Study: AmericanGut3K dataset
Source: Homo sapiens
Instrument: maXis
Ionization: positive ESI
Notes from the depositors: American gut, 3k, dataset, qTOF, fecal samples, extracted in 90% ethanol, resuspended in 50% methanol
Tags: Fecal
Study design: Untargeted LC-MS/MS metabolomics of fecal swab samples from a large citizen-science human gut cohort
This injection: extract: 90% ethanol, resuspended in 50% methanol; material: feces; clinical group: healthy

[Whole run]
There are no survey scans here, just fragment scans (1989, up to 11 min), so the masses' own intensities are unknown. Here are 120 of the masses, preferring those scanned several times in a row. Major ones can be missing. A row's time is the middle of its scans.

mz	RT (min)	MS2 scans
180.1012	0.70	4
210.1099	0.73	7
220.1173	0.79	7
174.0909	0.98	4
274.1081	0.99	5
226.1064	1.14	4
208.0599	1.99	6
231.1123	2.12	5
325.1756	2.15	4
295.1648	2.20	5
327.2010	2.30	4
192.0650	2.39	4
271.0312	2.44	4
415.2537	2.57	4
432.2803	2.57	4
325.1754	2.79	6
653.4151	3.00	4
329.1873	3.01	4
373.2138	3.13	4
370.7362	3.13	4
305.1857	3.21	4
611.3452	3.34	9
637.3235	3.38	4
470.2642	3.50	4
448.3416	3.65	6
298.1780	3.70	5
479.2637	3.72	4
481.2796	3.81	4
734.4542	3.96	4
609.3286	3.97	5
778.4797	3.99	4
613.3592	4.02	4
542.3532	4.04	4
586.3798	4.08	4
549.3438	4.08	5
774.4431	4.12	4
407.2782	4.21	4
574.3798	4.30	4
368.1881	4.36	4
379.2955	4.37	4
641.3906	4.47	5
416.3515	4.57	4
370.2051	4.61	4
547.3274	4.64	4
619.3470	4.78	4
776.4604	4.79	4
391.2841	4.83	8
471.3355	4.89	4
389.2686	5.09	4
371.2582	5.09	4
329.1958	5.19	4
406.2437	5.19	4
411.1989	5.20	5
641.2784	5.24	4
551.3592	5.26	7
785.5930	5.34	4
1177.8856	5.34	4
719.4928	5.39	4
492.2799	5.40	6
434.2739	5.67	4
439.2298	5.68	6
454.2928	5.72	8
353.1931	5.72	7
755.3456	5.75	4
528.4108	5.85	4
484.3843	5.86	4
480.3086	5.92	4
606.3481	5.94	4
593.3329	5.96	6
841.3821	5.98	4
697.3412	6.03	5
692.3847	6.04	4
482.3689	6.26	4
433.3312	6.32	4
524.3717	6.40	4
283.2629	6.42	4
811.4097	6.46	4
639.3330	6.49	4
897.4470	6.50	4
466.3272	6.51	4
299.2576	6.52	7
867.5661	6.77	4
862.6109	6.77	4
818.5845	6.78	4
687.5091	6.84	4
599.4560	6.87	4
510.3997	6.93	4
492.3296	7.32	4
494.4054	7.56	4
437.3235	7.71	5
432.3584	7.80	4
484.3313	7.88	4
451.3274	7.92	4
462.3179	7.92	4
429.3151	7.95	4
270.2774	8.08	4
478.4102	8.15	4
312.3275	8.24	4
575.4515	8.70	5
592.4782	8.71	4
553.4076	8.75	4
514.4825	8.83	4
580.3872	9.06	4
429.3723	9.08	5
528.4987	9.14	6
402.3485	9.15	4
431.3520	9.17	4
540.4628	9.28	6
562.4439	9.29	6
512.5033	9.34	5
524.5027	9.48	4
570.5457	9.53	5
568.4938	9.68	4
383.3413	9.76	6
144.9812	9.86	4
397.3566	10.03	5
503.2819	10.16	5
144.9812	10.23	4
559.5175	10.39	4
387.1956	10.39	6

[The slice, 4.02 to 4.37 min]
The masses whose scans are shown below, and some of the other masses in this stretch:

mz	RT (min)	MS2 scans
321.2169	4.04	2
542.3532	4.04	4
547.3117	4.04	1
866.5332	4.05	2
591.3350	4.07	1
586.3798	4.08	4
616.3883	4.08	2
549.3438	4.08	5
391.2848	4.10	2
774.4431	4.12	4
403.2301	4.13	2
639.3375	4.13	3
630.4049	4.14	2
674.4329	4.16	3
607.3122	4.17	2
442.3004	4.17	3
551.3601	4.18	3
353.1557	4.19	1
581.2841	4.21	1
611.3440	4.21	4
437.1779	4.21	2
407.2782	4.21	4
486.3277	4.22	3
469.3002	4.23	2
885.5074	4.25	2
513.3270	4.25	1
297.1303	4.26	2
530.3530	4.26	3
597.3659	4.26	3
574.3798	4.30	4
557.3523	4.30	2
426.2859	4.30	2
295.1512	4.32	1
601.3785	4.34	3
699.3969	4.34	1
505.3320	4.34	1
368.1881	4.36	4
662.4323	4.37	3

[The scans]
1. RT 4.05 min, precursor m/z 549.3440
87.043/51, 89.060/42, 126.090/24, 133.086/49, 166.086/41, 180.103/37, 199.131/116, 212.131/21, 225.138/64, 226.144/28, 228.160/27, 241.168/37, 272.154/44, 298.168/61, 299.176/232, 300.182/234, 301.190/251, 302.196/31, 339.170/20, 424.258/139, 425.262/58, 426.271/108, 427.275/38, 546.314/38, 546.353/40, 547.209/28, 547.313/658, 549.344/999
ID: Tentative composition C32H45N4O4+. This scan alone may not settle the call.

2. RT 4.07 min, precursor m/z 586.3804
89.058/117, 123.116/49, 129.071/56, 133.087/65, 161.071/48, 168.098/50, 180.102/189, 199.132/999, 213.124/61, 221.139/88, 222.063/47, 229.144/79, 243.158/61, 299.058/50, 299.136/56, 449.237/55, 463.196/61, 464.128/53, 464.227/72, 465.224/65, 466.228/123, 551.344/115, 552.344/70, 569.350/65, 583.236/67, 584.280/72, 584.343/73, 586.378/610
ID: C27H56NO12+; most likely C27H52O12 as [M+NH4]+. No structure assigned. This scan alone may not settle the call.
Assigned peaks: 123.116 = C9H15+; 180.102 = C10H14NO2+; 199.132 = C11H19O3+; 243.158 = C13H23O4+; 551.344 = C27H51O11+; 569.350 = C27H53O12+; 586.378 = precursor

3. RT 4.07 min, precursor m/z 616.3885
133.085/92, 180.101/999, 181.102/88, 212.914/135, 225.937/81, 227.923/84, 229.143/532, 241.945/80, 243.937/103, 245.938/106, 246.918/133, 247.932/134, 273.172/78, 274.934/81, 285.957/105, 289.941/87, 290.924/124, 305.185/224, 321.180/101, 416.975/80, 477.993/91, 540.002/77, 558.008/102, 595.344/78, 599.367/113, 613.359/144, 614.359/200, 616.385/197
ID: Tentative composition C28H58NO13+. This scan alone may not settle the call.

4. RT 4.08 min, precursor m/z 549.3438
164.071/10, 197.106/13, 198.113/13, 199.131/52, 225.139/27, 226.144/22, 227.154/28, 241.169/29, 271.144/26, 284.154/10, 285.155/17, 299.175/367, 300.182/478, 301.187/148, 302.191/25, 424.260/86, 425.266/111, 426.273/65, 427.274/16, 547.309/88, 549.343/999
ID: C32H45N4O4+; most likely C32H44N4O4 as [M+H]+. No structure assigned. Class: Tetrapyrroles and derivatives. This scan alone may not settle the call.
Assigned peaks: 199.131 = C11H19O3+; 226.144 = C12H20NO3+; 227.154 = C15H19N2+; 241.169 = C16H21N2+; 271.144 = C16H19N2O2+; 299.175 = C18H23N2O2+; 300.182 = C18H24N2O2+•; 425.266 = C27H37O4+; 426.273 = C25H36N3O3+; 549.343 = precursor

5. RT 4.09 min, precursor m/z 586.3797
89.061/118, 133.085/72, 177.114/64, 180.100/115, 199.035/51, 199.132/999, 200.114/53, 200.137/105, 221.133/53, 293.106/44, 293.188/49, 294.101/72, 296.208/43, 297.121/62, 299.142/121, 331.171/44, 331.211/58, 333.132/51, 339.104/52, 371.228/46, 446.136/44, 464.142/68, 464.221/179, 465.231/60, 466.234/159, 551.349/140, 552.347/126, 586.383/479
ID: C27H56NO12+; most likely C27H52O12 as [M+NH4]+. No structure assigned. This scan alone may not settle the call.
Assigned peaks: 133.085 = C6H13O3+; 199.132 = C11H19O3+; 221.133 = C17H17+; 293.188 = C21H25O+; 299.142 = C22H19O+; 371.228 = C16H35O9+; 586.383 = precursor

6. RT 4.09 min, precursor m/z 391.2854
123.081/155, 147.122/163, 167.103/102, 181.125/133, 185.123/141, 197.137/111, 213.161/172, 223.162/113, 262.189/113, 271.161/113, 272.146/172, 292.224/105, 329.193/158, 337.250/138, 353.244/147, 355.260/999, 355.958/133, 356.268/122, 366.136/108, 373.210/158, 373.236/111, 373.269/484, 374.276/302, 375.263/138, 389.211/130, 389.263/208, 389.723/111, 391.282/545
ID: The ion is C24H39O4+. This scan alone may not settle the call. Some main peaks are unassigned, so the spectrum may be mixed.

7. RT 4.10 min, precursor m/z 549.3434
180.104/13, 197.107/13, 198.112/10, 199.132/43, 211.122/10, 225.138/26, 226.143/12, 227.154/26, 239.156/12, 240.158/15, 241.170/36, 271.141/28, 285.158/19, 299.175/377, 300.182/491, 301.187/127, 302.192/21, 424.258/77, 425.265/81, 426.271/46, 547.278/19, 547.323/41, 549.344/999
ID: C32H45N4O4+; most likely C32H44N4O4 as [M+H]+. No structure assigned. This scan alone may not settle the call.
Assigned peaks: 199.132 = C11H19O3+; 225.138 = C15H17N2+; 227.154 = C15H19N2+; 241.170 = C16H21N2+; 271.141 = C16H19N2O2+; 299.175 = C18H23N2O2+; 300.182 = C18H24N2O2+•; 424.258 = C25H34N3O3+; 425.265 = C27H37O4+; 426.271 = C25H36N3O3+; 549.344 = precursor

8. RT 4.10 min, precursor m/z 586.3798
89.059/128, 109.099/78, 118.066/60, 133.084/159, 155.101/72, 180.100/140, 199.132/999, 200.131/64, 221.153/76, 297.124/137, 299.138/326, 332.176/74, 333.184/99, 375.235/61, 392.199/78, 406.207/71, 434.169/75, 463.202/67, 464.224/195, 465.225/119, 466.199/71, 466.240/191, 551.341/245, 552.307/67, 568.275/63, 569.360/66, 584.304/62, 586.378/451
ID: C27H56NO12+; most likely C27H52O12 as [M+NH4]+. No structure assigned. This scan alone may not settle the call.
Assigned peaks: 89.059 = C4H9O2+; 180.100 = C10H14NO2+; 199.132 = C11H19O3+; 221.153 = C14H21O2+; 551.341 = C27H51O11+; 586.378 = precursor

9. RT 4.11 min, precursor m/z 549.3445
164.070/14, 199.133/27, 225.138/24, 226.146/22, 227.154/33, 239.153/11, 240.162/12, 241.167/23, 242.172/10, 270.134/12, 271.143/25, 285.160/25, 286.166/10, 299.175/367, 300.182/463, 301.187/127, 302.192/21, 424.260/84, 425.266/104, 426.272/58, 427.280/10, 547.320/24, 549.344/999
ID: C32H45N4O4+; most likely C32H44N4O4 as [M+H]+. No structure assigned. This scan alone may not settle the call.
Assigned peaks: 199.133 = C11H19O3+; 225.138 = C15H17N2+; 227.154 = C15H19N2+; 271.143 = C16H19N2O2+; 285.160 = C17H21N2O2+; 299.175 = C18H23N2O2+; 300.182 = C18H24N2O2+•; 425.266 = C27H37O4+; 426.272 = C25H36N3O3+; 549.344 = precursor

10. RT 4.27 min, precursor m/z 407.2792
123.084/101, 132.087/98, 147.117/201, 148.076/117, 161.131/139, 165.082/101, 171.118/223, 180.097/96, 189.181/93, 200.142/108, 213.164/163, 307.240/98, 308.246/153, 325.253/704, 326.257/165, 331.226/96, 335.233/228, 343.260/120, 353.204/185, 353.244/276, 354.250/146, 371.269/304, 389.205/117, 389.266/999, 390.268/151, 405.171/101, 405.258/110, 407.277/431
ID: The ion is C24H39O5+. This scan alone may not settle the call.

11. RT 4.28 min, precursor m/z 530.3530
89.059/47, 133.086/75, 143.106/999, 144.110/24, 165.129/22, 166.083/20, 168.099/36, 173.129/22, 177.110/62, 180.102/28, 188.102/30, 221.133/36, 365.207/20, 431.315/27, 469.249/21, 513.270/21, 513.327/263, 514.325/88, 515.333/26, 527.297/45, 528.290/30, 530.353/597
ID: C24H52NO11+; most likely C24H48O11 as [M+NH4]+. No structure assigned. This scan alone may not settle the call.
Possible structures for C24H48O11 [M+NH4]+ (probability): 39% CCCCCC(=O)OCCOCCOCCOCCOCCOCCOCCOCCOCCO; 6% CCC(C)CC(=O)OCCOCCOCCOCCOCCOCCOCCOCCOCCO (in silico); 55% none of these
Assigned peaks: 89.059 = C4H9O2+; 133.086 = C6H13O3+; 143.106 = C8H15O2+; 513.327 = C24H49O11+; 530.353 = precursor

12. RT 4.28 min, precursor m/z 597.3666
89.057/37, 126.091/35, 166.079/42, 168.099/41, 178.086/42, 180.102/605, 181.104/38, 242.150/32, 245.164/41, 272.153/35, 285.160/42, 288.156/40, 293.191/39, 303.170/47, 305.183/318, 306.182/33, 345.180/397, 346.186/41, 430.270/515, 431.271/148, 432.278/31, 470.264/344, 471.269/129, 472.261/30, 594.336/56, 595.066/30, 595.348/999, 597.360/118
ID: Tentative composition C33H49N4O6+.
Assigned peaks: 178.086 = C10H12NO2+; 180.102 = C10H14NO2+; 245.164 = C15H21N2O+; 285.160 = C17H21N2O2+; 303.170 = C17H23N2O3+; 345.180 = C19H25N2O4+; 597.360 = precursor

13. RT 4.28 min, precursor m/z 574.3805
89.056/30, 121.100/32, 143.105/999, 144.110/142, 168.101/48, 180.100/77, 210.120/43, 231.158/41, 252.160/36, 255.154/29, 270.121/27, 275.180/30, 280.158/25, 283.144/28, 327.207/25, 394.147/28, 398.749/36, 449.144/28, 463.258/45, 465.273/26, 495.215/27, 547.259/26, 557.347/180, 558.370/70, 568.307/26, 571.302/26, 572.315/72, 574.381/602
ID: Tentative composition C26H56NO12+.
Assigned peaks: 143.105 = C8H15O2+; 168.101 = C9H14NO2+; 180.100 = C10H14NO2+; 231.158 = C12H23O4+; 574.381 = precursor

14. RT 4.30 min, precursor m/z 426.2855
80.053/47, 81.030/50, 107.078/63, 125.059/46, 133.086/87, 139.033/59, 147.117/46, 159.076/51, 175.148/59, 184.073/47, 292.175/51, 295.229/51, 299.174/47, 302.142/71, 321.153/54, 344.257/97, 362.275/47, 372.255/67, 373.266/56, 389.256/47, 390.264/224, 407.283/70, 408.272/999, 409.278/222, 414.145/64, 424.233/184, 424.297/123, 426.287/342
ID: C23H40NO6+; most likely C23H39NO6 as [M+H]+. No structure assigned.
Possible structures for C23H39NO6 [M+H]+ (probability): 31% Prostaglandin E2 serinol amide, CCCCCC(O)C=CC1C(O)CC(=O)C1CC=CCCCC(=O)NC(CO)CO; 69% none of these
Assigned peaks: 125.059 = C7H9O2+; 147.117 = C11H15+; 175.148 = C13H19+; 292.175 = C13H26NO6+; 344.257 = C22H34NO2+; 390.264 = C23H36NO4+; 408.272 = C23H38NO5+; 426.287 = precursor

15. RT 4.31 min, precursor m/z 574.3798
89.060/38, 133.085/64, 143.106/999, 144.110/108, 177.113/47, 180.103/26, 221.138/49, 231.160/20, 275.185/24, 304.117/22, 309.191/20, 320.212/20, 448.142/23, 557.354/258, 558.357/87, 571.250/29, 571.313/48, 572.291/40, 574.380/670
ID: [M+NH4]+ of C26H52O12; best candidate, uncertain: CCCCCC(=O)OCCOCCOCCOCCOCCOCCOCCOCCOCCOCCO.
Possible structures for C26H52O12 [M+NH4]+ (probability): 69% CCCCCC(=O)OCCOCCOCCOCCOCCOCCOCCOCCOCCOCCO; 4% CCC(C)(C)C(=O)OCCOCCOCCOCCOCCOCCOCCOCCOCCOCCO; 27% none of these
Assigned peaks: 133.085 = C6H13O3+; 143.106 = C8H15O2+; 221.138 = C10H21O5+; 557.354 = C26H53O12+; 574.380 = precursor

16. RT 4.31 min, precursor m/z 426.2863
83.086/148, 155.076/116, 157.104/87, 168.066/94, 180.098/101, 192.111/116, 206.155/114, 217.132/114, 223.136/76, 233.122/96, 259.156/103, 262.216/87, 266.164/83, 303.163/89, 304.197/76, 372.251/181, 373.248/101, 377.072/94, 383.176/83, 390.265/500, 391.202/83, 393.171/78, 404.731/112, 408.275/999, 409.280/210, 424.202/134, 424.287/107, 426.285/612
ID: The ion is C23H40NO6+. This scan alone may not settle the call.

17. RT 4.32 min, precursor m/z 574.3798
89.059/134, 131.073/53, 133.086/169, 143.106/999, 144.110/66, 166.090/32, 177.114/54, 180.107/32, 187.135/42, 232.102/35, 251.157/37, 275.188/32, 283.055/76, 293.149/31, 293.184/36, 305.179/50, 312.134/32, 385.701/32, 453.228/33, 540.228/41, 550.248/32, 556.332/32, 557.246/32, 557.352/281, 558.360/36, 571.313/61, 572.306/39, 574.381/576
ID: [M+NH4]+ of C26H52O12; best candidate, uncertain: CCCCCC(=O)OCCOCCOCCOCCOCCOCCOCCOCCOCCOCCO.
Possible structures for C26H52O12 [M+NH4]+ (probability): 66% CCCCCC(=O)OCCOCCOCCOCCOCCOCCOCCOCCOCCOCCO; 4% CCC(C)(C)C(=O)OCCOCCOCCOCCOCCOCCOCCOCCOCCOCCO; 30% none of these
Assigned peaks: 89.059 = C4H9O2+; 133.086 = C6H13O3+; 143.106 = C8H15O2+; 557.352 = C26H53O12+; 574.381 = precursor

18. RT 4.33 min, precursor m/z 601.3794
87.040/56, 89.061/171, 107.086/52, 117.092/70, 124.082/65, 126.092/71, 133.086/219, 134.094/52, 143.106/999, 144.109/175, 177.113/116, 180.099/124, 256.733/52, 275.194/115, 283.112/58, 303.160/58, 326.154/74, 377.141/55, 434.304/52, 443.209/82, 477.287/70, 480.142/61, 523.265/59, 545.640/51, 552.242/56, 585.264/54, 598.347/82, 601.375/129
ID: Tentative composition C28H57O13+.
Assigned peaks: 107.086 = C8H11+; 133.086 = C6H13O3+; 143.106 = C8H15O2+; 443.209 = C18H35O12+; 601.375 = precursor

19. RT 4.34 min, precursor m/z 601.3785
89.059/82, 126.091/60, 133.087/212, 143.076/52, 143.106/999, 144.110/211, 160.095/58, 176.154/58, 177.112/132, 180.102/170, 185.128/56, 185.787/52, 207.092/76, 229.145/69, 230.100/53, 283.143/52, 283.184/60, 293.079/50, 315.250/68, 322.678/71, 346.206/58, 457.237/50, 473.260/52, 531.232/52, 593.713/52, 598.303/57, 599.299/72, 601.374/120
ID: Tentative composition C28H57O13+. This scan alone may not settle the call.
Possible structures for C28H56O13 [M+H]+ (probability): 17% CCC(C)(C)C(=O)OCCOCCOCCOCCOCCOCCOCCOCCOCCOCCOCCO; 6% CCCCCC(=O)OCCOCCOCCOCCOCCOCCOCCOCCOCCOCCOCCO; 77% none of these
Assigned peaks: 89.059 = C4H9O2+; 143.106 = C8H15O2+; 177.112 = C8H17O4+; 315.250 = C18H35O4+; 473.260 = C20H41O12+; 601.374 = precursor

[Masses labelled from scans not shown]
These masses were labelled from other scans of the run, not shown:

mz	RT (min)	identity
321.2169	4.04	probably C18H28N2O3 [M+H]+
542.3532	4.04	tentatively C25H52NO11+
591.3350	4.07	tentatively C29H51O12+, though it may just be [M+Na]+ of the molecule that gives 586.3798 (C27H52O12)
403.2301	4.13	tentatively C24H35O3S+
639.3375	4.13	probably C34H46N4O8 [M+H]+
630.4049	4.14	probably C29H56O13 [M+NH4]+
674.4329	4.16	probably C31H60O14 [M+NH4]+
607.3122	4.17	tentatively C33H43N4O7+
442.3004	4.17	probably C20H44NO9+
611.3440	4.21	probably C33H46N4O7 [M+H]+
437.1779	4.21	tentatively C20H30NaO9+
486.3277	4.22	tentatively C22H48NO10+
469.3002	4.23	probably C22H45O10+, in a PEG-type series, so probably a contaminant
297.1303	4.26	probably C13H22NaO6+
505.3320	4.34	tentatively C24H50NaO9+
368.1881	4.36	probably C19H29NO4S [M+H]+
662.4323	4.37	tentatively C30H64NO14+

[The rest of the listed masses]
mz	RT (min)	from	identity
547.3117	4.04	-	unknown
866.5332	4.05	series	likely a PEG-type polymer or detergent, one of a series with steps of C2H4O
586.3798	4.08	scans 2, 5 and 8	probably C27H52O12 [M+NH4]+
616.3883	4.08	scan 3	tentatively C28H58NO13+
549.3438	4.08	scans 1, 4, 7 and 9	probably C32H44N4O4 [M+H]+
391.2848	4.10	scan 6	probably C24H39O4+ (the spectrum may be mixed)
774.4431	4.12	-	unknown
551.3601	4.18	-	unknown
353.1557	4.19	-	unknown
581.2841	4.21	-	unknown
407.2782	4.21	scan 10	probably C24H39O5+
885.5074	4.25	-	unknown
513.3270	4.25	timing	probably [M+H]+ of the molecule that gives 530.3530 (C24H48O11)
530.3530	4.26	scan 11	probably C24H48O11 [M+NH4]+
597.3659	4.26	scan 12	tentatively C33H49N4O6+
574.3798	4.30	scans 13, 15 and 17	tentatively CCCCCC(=O)OCCOCCOCCOCCOCCOCCOCCOCCOCCOCCO, C26H52O12 [M+NH4]+, usually a lab contaminant
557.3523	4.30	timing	probably [M+H]+ of the molecule that gives 574.3798 (tentatively CCCCCC(=O)OCCOCCOCCOCCOCCOCCOCCOCCOCCOCCO), usually a lab contaminant
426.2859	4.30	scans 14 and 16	probably C23H39NO6 [M+H]+
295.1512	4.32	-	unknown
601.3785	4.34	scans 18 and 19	tentatively C28H57O13+, in a PEG-type series, so probably a contaminant
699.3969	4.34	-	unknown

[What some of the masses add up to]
- At 4.26 min, 2 masses probably come from one molecule, C24H48O11: 530.3530 [M+NH4]+ and 513.3270 [M+H]+.
- At 4.30 min, 2 masses probably come from one molecule, tentatively CCCCCC(=O)OCCOCCOCCOCCOCCOCCOCCOCCOCCOCCO (C26H52O12), usually a lab contaminant: 574.3798 [M+NH4]+ and 557.3523 [M+H]+.